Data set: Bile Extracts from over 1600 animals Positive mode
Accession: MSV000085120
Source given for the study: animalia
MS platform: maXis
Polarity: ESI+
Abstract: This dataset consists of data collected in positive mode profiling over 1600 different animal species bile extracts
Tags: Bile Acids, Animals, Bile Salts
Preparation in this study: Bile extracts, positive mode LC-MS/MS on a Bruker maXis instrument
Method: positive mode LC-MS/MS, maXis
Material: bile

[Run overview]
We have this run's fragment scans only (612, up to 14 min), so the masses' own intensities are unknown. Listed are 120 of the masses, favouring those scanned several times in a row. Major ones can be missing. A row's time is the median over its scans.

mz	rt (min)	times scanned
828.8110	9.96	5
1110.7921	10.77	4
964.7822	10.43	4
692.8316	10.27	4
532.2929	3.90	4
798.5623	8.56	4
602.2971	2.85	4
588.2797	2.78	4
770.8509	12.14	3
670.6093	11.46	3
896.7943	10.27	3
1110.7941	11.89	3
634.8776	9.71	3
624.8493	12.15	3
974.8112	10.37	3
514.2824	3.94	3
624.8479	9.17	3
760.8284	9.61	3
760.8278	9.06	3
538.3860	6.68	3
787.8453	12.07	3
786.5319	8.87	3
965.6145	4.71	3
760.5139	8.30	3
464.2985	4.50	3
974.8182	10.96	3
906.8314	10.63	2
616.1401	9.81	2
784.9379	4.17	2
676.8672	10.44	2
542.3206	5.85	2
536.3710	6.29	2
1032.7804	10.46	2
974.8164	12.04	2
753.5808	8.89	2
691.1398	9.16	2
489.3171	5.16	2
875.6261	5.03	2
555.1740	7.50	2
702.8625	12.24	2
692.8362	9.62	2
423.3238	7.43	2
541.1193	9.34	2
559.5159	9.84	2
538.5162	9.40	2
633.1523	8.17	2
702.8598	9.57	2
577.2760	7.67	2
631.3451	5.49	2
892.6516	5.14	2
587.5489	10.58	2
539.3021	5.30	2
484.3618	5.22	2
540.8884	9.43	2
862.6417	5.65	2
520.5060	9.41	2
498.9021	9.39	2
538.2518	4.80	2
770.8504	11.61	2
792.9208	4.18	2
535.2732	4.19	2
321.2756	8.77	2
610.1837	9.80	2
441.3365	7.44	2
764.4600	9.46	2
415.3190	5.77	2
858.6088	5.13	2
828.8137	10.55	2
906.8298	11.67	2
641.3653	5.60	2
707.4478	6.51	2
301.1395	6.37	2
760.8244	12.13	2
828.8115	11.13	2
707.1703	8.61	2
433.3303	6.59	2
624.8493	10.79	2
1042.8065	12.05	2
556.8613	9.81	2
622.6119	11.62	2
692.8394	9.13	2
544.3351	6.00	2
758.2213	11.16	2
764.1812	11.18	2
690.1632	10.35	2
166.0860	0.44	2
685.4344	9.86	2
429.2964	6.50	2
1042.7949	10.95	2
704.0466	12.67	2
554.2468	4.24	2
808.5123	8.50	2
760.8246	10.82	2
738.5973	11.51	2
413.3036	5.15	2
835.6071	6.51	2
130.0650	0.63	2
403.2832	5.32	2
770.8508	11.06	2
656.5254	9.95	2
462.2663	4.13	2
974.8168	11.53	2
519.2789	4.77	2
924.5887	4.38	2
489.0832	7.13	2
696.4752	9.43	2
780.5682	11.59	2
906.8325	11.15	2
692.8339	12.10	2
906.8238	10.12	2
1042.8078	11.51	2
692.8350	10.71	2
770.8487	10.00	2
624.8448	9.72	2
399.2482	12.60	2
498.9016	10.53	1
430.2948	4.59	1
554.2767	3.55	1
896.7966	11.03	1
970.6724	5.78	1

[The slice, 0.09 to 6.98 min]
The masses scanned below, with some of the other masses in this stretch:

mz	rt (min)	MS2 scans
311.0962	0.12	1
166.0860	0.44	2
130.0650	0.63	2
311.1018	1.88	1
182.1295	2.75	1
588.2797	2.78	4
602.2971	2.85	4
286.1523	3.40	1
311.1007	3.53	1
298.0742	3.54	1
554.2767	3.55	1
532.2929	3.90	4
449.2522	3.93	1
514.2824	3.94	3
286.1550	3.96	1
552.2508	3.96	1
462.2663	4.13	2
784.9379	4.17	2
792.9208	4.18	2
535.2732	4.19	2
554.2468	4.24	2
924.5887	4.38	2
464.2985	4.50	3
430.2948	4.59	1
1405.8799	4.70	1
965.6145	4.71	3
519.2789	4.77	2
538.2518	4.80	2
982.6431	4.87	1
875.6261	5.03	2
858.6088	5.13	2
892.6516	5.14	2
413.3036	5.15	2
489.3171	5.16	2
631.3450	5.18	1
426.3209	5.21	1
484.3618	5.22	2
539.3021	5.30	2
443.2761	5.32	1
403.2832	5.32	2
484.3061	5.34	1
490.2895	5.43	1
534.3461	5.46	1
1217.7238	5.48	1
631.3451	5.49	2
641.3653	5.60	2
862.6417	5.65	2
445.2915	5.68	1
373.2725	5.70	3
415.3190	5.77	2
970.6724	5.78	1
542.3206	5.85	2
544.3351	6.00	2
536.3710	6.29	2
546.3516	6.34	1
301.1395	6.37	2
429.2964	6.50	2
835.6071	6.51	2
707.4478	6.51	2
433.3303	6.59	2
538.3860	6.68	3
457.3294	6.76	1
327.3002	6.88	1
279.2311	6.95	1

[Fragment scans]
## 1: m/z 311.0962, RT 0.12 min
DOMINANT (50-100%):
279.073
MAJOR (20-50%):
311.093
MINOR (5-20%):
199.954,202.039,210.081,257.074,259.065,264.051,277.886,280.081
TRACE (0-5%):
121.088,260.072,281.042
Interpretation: Tentatively COC(=O)c1cccnc1Nc1cccc(C(F)(F)F)c1C (C15H13F3N2O2, [M+H]+).
Ranked candidates for C15H13F3N2O2 [M+H]+: COC(=O)c1cccnc1Nc1cccc(C(F)(F)F)c1C (0.68); something else (0.32)
Peak assignments: 279.073 = C14H10F3N2O+ (loss of CH4O)

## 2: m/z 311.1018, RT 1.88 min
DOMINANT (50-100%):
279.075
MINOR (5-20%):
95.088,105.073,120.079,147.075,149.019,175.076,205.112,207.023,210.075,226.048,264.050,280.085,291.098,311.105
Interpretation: Tentative composition C15H14F3N2O2+. This scan alone may not settle the call.
Ranked candidates for C15H13F3N2O2 [M+H]+: COC(=O)c1cccnc1Nc1cccc(C(F)(F)F)c1C (0.42); something else (0.58)
Peak assignments: 279.075 = C14H10F3N2O+ (loss of CH4O); 175.076 = C11H11O2+ (loss of C4H3F3N2); 149.019 = C9H3F2+ (loss of C6H11FN2O2)

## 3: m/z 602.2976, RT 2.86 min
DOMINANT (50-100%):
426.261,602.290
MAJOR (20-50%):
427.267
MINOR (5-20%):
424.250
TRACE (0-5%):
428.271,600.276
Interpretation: Candidate ion formulas, none certain: C32H44NO10+ 0.09.

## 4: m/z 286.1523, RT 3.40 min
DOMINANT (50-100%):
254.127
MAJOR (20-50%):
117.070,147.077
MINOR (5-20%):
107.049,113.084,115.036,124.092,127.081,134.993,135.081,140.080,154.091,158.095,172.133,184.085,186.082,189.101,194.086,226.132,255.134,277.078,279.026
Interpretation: Losses from the precursor: CH4O to 254.127, C2H4O2 to 226.132. Fragments with one fitting formula: 135.081 C9H11O+, 117.070 C9H9+.

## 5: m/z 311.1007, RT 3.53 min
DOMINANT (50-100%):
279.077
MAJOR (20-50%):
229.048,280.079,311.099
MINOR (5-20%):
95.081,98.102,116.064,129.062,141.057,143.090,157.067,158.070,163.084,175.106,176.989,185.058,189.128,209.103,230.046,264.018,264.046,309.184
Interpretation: Ion formula C15H14F3N2O2+; adduct and structure open. This scan alone may not settle the call.

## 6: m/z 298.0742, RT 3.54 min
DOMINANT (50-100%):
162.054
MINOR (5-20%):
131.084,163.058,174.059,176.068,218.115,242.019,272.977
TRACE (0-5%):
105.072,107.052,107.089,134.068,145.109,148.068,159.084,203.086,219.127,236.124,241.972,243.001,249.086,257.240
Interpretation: Candidate ion formulas, none certain: C13H16NO5S+ 0.58. Top candidate: [M+H]+ of C13H15NO5S. Assuming C13H16NO5S+: peaks explained: 174.059 C7H12NO2S+, 162.054 C9H8NO2+, 131.084 C10H11+, 107.052 C4H11OS+.

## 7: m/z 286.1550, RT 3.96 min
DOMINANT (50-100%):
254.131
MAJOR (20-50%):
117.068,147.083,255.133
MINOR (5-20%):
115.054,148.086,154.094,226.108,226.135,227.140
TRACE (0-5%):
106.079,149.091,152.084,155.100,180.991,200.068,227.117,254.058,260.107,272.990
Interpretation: Tentative composition C16H20N3O2+.
Peak assignments: 254.131 = C15H16N3O+ (loss of CH4O); 226.135 = C14H16N3+ (loss of C2H4O2); 115.054 = C9H7+ (loss of C7H13N3O2)

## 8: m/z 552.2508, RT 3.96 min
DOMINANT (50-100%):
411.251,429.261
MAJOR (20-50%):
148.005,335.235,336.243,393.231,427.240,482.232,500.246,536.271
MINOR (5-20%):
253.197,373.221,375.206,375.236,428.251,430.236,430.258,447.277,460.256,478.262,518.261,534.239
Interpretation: Losses from the precursor: H2O to 534.239. Candidate ion formulas, none certain: C30H38N3O5S+ 0.11.

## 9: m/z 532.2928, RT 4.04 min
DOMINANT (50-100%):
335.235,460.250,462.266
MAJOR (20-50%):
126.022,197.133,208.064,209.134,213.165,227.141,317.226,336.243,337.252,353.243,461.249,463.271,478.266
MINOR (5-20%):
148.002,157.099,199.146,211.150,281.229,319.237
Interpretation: Likely formula C26H45NO8S ([M+H]+, ion C26H46NO8S+).
Ranked candidates for C26H45NO8S [M+H]+: CC(CCC(=O)NCCS(=O)(=O)O)C1CCC2C3C(O)CC4C(O)C(O)CCC4(C)C3CC(O)C12C (0.05); CC(CCC(=O)NCCS(=O)(=O)O)C1CCC2C3C(O)C(O)C4CC(O)CCC4(C)C3CC(O)C12C (in silico) (0.04); CC(CCC(=O)NCCS(=O)(=O)O)C1CCC2(O)C3C(O)CC4CC(O)CC(O)C4(C)C3CCC12C (0.04); something else (0.87)
Peak assignments: 460.250 = C26H38NO4S+; 337.252 = C24H33O+; 335.235 = C24H31O+; 317.226 = C24H29+; 281.229 = C18H33S+; 213.165 = C16H21+; 211.150 = C16H19+; 209.134 = C16H17+; 208.064 = C7H14NO4S+; 197.133 = C15H17+; 126.022 = C2H8NO3S+

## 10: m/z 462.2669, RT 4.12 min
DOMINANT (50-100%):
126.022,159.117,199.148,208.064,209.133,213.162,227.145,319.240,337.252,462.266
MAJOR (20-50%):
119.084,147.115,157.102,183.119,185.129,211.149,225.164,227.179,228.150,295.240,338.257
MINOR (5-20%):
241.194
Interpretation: Tentative composition C26H40NO4S+.
Peak assignments: 462.266 = C26H40NO4S+ precursor; 337.252 = C24H33O+ (loss of C2H7NO3S); 319.240 = C24H31+; 295.240 = C22H31+ (loss of C4H9NO4S); 241.194 = C18H25+; 227.179 = C17H23+; 227.145 = C13H23OS+; 225.164 = C17H21+; 213.162 = C16H21+; 211.149 = C16H19+; 209.133 = C16H17+; 208.064 = C7H14NO4S+; 199.148 = C15H19+; 183.119 = C11H19S+; 159.117 = C12H15+; 157.102 = C12H13+; 126.022 = C2H8NO3S+; 119.084 = C9H11+

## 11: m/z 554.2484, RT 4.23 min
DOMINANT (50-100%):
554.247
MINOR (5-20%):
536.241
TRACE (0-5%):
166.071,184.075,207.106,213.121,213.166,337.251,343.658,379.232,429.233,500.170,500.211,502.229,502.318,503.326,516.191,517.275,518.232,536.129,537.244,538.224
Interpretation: Tentative composition C29H36N3O8+. This scan alone may not settle the call.
Peak assignments: 554.247 = C29H36N3O8+ precursor; 536.241 = C29H34N3O7+ (loss of H2O); 518.232 = C29H32N3O6+ (loss of 2 H2O); 213.166 = C16H21+; 184.075 = C12H10NO+; 166.071 = C5H12NO5+

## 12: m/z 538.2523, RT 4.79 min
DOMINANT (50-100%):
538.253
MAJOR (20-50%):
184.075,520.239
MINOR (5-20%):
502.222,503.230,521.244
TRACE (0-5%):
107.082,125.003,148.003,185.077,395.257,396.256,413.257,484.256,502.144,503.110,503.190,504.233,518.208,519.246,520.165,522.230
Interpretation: Candidate ion formulas, none certain: C30H34F2N3O4+ 0.17.

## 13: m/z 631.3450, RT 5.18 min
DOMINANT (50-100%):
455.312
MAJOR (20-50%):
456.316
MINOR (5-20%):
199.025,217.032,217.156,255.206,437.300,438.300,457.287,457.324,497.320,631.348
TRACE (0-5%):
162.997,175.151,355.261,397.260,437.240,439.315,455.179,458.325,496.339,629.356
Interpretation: Likely formula C33H52O10 ([M+Na]+, ion C33H52NaO10+).
Peak assignments: 631.348 = C33H52NaO10+ precursor; 497.320 = C29H46NaO5+ (loss of C4H6O5); 455.312 = C27H44NaO4+ (loss of C6H8O6); 439.315 = C27H44NaO3+ (loss of C6H8O7); 437.300 = C27H42NaO3+ (loss of C6H10O7); 217.156 = C13H22NaO+; 217.032 = C6H10NaO7+; 199.025 = C8H7O6+

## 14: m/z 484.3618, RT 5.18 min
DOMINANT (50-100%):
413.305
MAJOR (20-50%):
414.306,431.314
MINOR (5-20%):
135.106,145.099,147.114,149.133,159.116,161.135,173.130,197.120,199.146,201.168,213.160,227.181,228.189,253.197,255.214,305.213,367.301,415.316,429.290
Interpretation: Tentative composition C27H50NO6+. This scan alone may not settle the call.
Ranked candidates for C27H46O6 [M+NH4]+: CC(CCC(O)C(C)C(=O)O)C1CCC2C3C(O)CC4CC(O)CCC4(C)C3CC(O)C12C (0.11); CC(CC(O)CC(C)C1CCC2C3C(O)CC4CC(O)CCC4(C)C3CC(O)C12C)C(=O)O (0.05); CC(CCC(O)C(C)C1CCC2C3C(O)CC4CC(O)CCC4(C)C3CC(O)C12C)C(=O)O (0.05); CC(CCCC(C)C1CCC2C3C(O)C(O)C4CC(O)CCC4(C)C3CC(O)C12C)C(=O)O (0.04); COCCOC(=O)CCC(C)C1CCC2C3C(O)CC4CC(O)CCC4(C)C3CC(O)C12C (0.04); something else (0.71)
Peak assignments: 431.314 = C27H43O4+ (loss of 2 H2O + NH3); 413.305 = C27H41O3+; 367.301 = C26H39O+; 227.181 = C17H23+; 159.116 = C12H15+; 149.133 = C11H17+

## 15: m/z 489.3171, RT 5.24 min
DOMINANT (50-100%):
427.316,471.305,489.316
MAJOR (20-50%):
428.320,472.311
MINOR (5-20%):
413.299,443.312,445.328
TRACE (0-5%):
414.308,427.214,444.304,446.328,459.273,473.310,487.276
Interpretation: Likely formula C27H46O6 ([M+Na]+, ion C27H46NaO6+).
Ranked candidates for C27H46O6 [M+Na]+: CC(CCC(O)C(C)C(=O)O)C1CCC2C3C(O)CC4CC(O)CCC4(C)C3CC(O)C12C (0.07); CC(CCCC(C)(O)C(=O)O)C1CCC2C3C(O)CC4CC(O)CCC4(C)C3CC(O)C12C (0.05); something else (0.88)
Peak assignments: 489.316 = C27H46NaO6+ precursor; 471.305 = C27H44NaO5+ (loss of H2O); 459.273 = C25H40NaO6+ (loss of C2H6); 445.328 = C26H46NaO4+ (loss of CO2); 443.312 = C26H44NaO4+ (loss of CH2O2); 427.316 = C26H44NaO3+ (loss of CH2O3); 413.299 = C25H42NaO3+ (loss of C2H4O3)

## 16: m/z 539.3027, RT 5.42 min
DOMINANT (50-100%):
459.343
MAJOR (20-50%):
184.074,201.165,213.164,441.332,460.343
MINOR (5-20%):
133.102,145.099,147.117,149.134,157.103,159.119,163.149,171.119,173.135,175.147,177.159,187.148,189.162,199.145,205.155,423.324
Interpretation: Fragments with one fitting formula: 163.149 C12H19+, 147.117 C11H15+, 133.102 C10H13+.

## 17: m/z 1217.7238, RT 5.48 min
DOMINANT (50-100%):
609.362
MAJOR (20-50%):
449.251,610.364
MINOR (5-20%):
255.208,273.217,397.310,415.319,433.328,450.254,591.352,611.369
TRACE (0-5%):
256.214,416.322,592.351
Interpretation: Tentative composition C66H105O20+. Another ion of the same compound would help confirm this. Much of the strong signal is not assigned to this ion.

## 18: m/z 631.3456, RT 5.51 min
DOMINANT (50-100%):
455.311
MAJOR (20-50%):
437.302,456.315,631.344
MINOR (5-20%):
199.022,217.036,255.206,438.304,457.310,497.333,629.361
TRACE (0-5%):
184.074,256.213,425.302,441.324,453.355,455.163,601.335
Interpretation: Tentative composition C33H52NaO10+.
Peak assignments: 631.344 = C33H52NaO10+ precursor; 455.311 = C27H44NaO4+ (loss of C6H8O6); 199.022 = C6H8NaO6+

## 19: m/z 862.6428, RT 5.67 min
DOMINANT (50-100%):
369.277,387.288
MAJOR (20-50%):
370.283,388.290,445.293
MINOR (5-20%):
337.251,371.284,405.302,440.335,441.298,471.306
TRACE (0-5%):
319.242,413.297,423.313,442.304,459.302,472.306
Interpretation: Tentative composition C50H88NO10+. Another ion of the same compound would help confirm this.
Peak assignments: 472.306 = C28H42NO5+; 471.306 = C36H39+; 459.302 = C35H39+; 441.298 = C28H41O4+; 405.302 = C25H41O4+; 387.288 = C25H39O3+; 369.277 = C25H37O2+; 337.251 = C24H33O+

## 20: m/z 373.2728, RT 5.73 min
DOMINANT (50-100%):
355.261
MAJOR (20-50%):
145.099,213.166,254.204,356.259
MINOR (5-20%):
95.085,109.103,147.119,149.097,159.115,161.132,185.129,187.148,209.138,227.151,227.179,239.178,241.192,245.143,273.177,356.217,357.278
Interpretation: Ion formula C24H37O3+; adduct and structure open.

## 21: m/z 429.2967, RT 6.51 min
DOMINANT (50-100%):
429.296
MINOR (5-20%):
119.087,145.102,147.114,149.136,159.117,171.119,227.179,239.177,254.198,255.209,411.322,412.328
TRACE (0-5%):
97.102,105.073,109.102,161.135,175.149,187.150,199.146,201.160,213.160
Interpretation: Fragments with one fitting formula: 159.117 C12H15+, 145.102 C11H13+, 109.102 C8H13+, 97.102 C7H13+.

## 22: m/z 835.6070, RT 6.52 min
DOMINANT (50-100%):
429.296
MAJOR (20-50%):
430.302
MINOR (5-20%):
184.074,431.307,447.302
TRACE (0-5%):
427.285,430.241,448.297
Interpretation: Tentative composition C50H84NaO8+. Likely class: Steroids and steroid derivatives.

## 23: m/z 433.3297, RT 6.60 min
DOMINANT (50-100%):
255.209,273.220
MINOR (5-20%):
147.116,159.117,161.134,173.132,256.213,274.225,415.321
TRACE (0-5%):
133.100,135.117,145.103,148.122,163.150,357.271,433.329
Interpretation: Tentatively Barbourgenin, CC1C2C(CC3C4CCC5CC(O)CCC5(C)C4CCC32C)OC12CCC(CO)CO2 or a related isomer (C27H44O4, [M+H]+).
Peak assignments: 433.329 = C27H45O4+ precursor; 415.321 = C27H43O3+ (loss of H2O); 273.220 = C19H29O+ (loss of C8H16O3); 255.209 = C19H27+ (loss of C8H18O4); 173.132 = C13H17+; 161.134 = C12H17+; 159.117 = C12H15+; 147.116 = C11H15+

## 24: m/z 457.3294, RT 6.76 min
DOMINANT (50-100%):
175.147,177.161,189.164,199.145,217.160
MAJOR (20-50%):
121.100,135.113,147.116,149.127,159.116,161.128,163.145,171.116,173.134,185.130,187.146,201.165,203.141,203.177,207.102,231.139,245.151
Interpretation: Likely formula C29H44O4 ([M+H]+, ion C29H45O4+). Much of the strong signal is not assigned to this ion.

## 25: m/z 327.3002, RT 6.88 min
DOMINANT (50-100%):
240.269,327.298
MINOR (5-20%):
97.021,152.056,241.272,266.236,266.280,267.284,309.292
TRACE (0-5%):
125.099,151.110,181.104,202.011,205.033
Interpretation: Candidate ion formulas, none certain: C19H39N2O2+ 0.74. Top candidate: [M+H]+ of C19H38N2O2. Assuming C19H39N2O2+: assigned product ions: 309.292 C19H37N2O+, 240.269 C16H34N+.

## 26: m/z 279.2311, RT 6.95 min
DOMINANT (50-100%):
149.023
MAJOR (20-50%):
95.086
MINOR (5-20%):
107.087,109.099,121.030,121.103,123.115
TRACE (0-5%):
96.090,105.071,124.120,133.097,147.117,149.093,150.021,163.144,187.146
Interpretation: Ion formula C18H31O2+; adduct and structure open. This scan alone may not settle the call. Much of the strong signal is not assigned to this ion.

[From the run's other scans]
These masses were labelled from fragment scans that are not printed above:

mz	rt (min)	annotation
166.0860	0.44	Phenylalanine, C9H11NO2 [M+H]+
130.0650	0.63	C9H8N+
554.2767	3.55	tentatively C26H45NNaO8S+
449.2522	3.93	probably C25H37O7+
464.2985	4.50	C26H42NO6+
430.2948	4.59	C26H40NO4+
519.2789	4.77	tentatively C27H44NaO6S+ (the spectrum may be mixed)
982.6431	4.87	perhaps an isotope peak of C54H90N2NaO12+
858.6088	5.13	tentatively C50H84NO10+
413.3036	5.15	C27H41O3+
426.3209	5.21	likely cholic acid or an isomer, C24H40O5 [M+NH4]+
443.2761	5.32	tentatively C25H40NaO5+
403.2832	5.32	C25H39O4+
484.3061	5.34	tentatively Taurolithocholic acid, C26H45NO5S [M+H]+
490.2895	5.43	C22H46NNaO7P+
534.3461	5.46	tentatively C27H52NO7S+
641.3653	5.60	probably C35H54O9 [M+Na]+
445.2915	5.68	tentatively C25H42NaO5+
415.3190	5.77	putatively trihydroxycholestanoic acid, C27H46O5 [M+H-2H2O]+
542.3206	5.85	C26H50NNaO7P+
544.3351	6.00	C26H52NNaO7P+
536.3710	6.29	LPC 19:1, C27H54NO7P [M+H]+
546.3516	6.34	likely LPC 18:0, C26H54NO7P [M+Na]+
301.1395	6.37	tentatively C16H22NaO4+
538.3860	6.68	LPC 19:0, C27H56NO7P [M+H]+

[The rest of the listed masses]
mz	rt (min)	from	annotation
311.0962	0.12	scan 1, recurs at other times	tentatively COC(=O)c1cccnc1Nc1cccc(C(F)(F)F)c1C, C15H13F3N2O2 [M+H]+ (perhaps background, or a peak's tail)
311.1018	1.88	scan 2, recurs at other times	tentatively C15H14F3N2O2+ (perhaps background, or a peak's tail)
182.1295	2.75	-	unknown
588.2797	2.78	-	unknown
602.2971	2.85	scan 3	unknown
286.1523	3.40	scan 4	unknown
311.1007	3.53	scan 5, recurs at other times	probably C15H14F3N2O2+ (perhaps background, or a peak's tail)
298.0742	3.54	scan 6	unknown
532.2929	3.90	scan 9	probably C26H45NO8S [M+H]+
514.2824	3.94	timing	probably [M+H-H2O]+ of the molecule that gives 532.2929 (C26H45NO8S)
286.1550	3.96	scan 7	tentatively C16H20N3O2+
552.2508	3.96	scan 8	unknown
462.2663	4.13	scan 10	tentatively C26H40NO4S+
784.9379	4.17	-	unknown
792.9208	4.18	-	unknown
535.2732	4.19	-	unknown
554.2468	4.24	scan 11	tentatively C29H36N3O8+
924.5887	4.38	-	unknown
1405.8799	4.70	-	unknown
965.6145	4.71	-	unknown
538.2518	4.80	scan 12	unknown
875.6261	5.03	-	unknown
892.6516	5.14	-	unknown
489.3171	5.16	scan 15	probably C27H46O6 [M+Na]+
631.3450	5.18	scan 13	probably C33H52O10 [M+Na]+
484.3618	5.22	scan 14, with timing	probably [M+NH4]+ of the molecule that gives 489.3171 (C27H46O6)
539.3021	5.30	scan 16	unknown
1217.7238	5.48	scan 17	tentatively C66H105O20+ (the spectrum may be mixed)
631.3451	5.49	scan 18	tentatively C33H52NaO10+
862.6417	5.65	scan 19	tentatively C50H88NO10+
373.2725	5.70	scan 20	probably C24H37O3+
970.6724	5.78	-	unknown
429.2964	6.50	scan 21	unknown
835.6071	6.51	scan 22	tentatively C50H84NaO8+
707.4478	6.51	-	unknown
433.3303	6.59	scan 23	tentatively Barbourgenin or an isomer, C27H44O4 [M+H]+
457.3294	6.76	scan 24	probably C29H44O4 [M+H]+ (the spectrum may be mixed)
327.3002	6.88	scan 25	unknown
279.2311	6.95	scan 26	probably C18H31O2+ (the spectrum may be mixed)

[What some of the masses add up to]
- At 3.90 min, 2 masses probably come from one molecule, C26H45NO8S: 532.2929 [M+H]+ and 514.2824 [M+H-H2O]+.
- At 5.16 min, 2 masses probably come from one molecule, C27H46O6: 489.3171 [M+Na]+ and 484.3618 [M+NH4]+.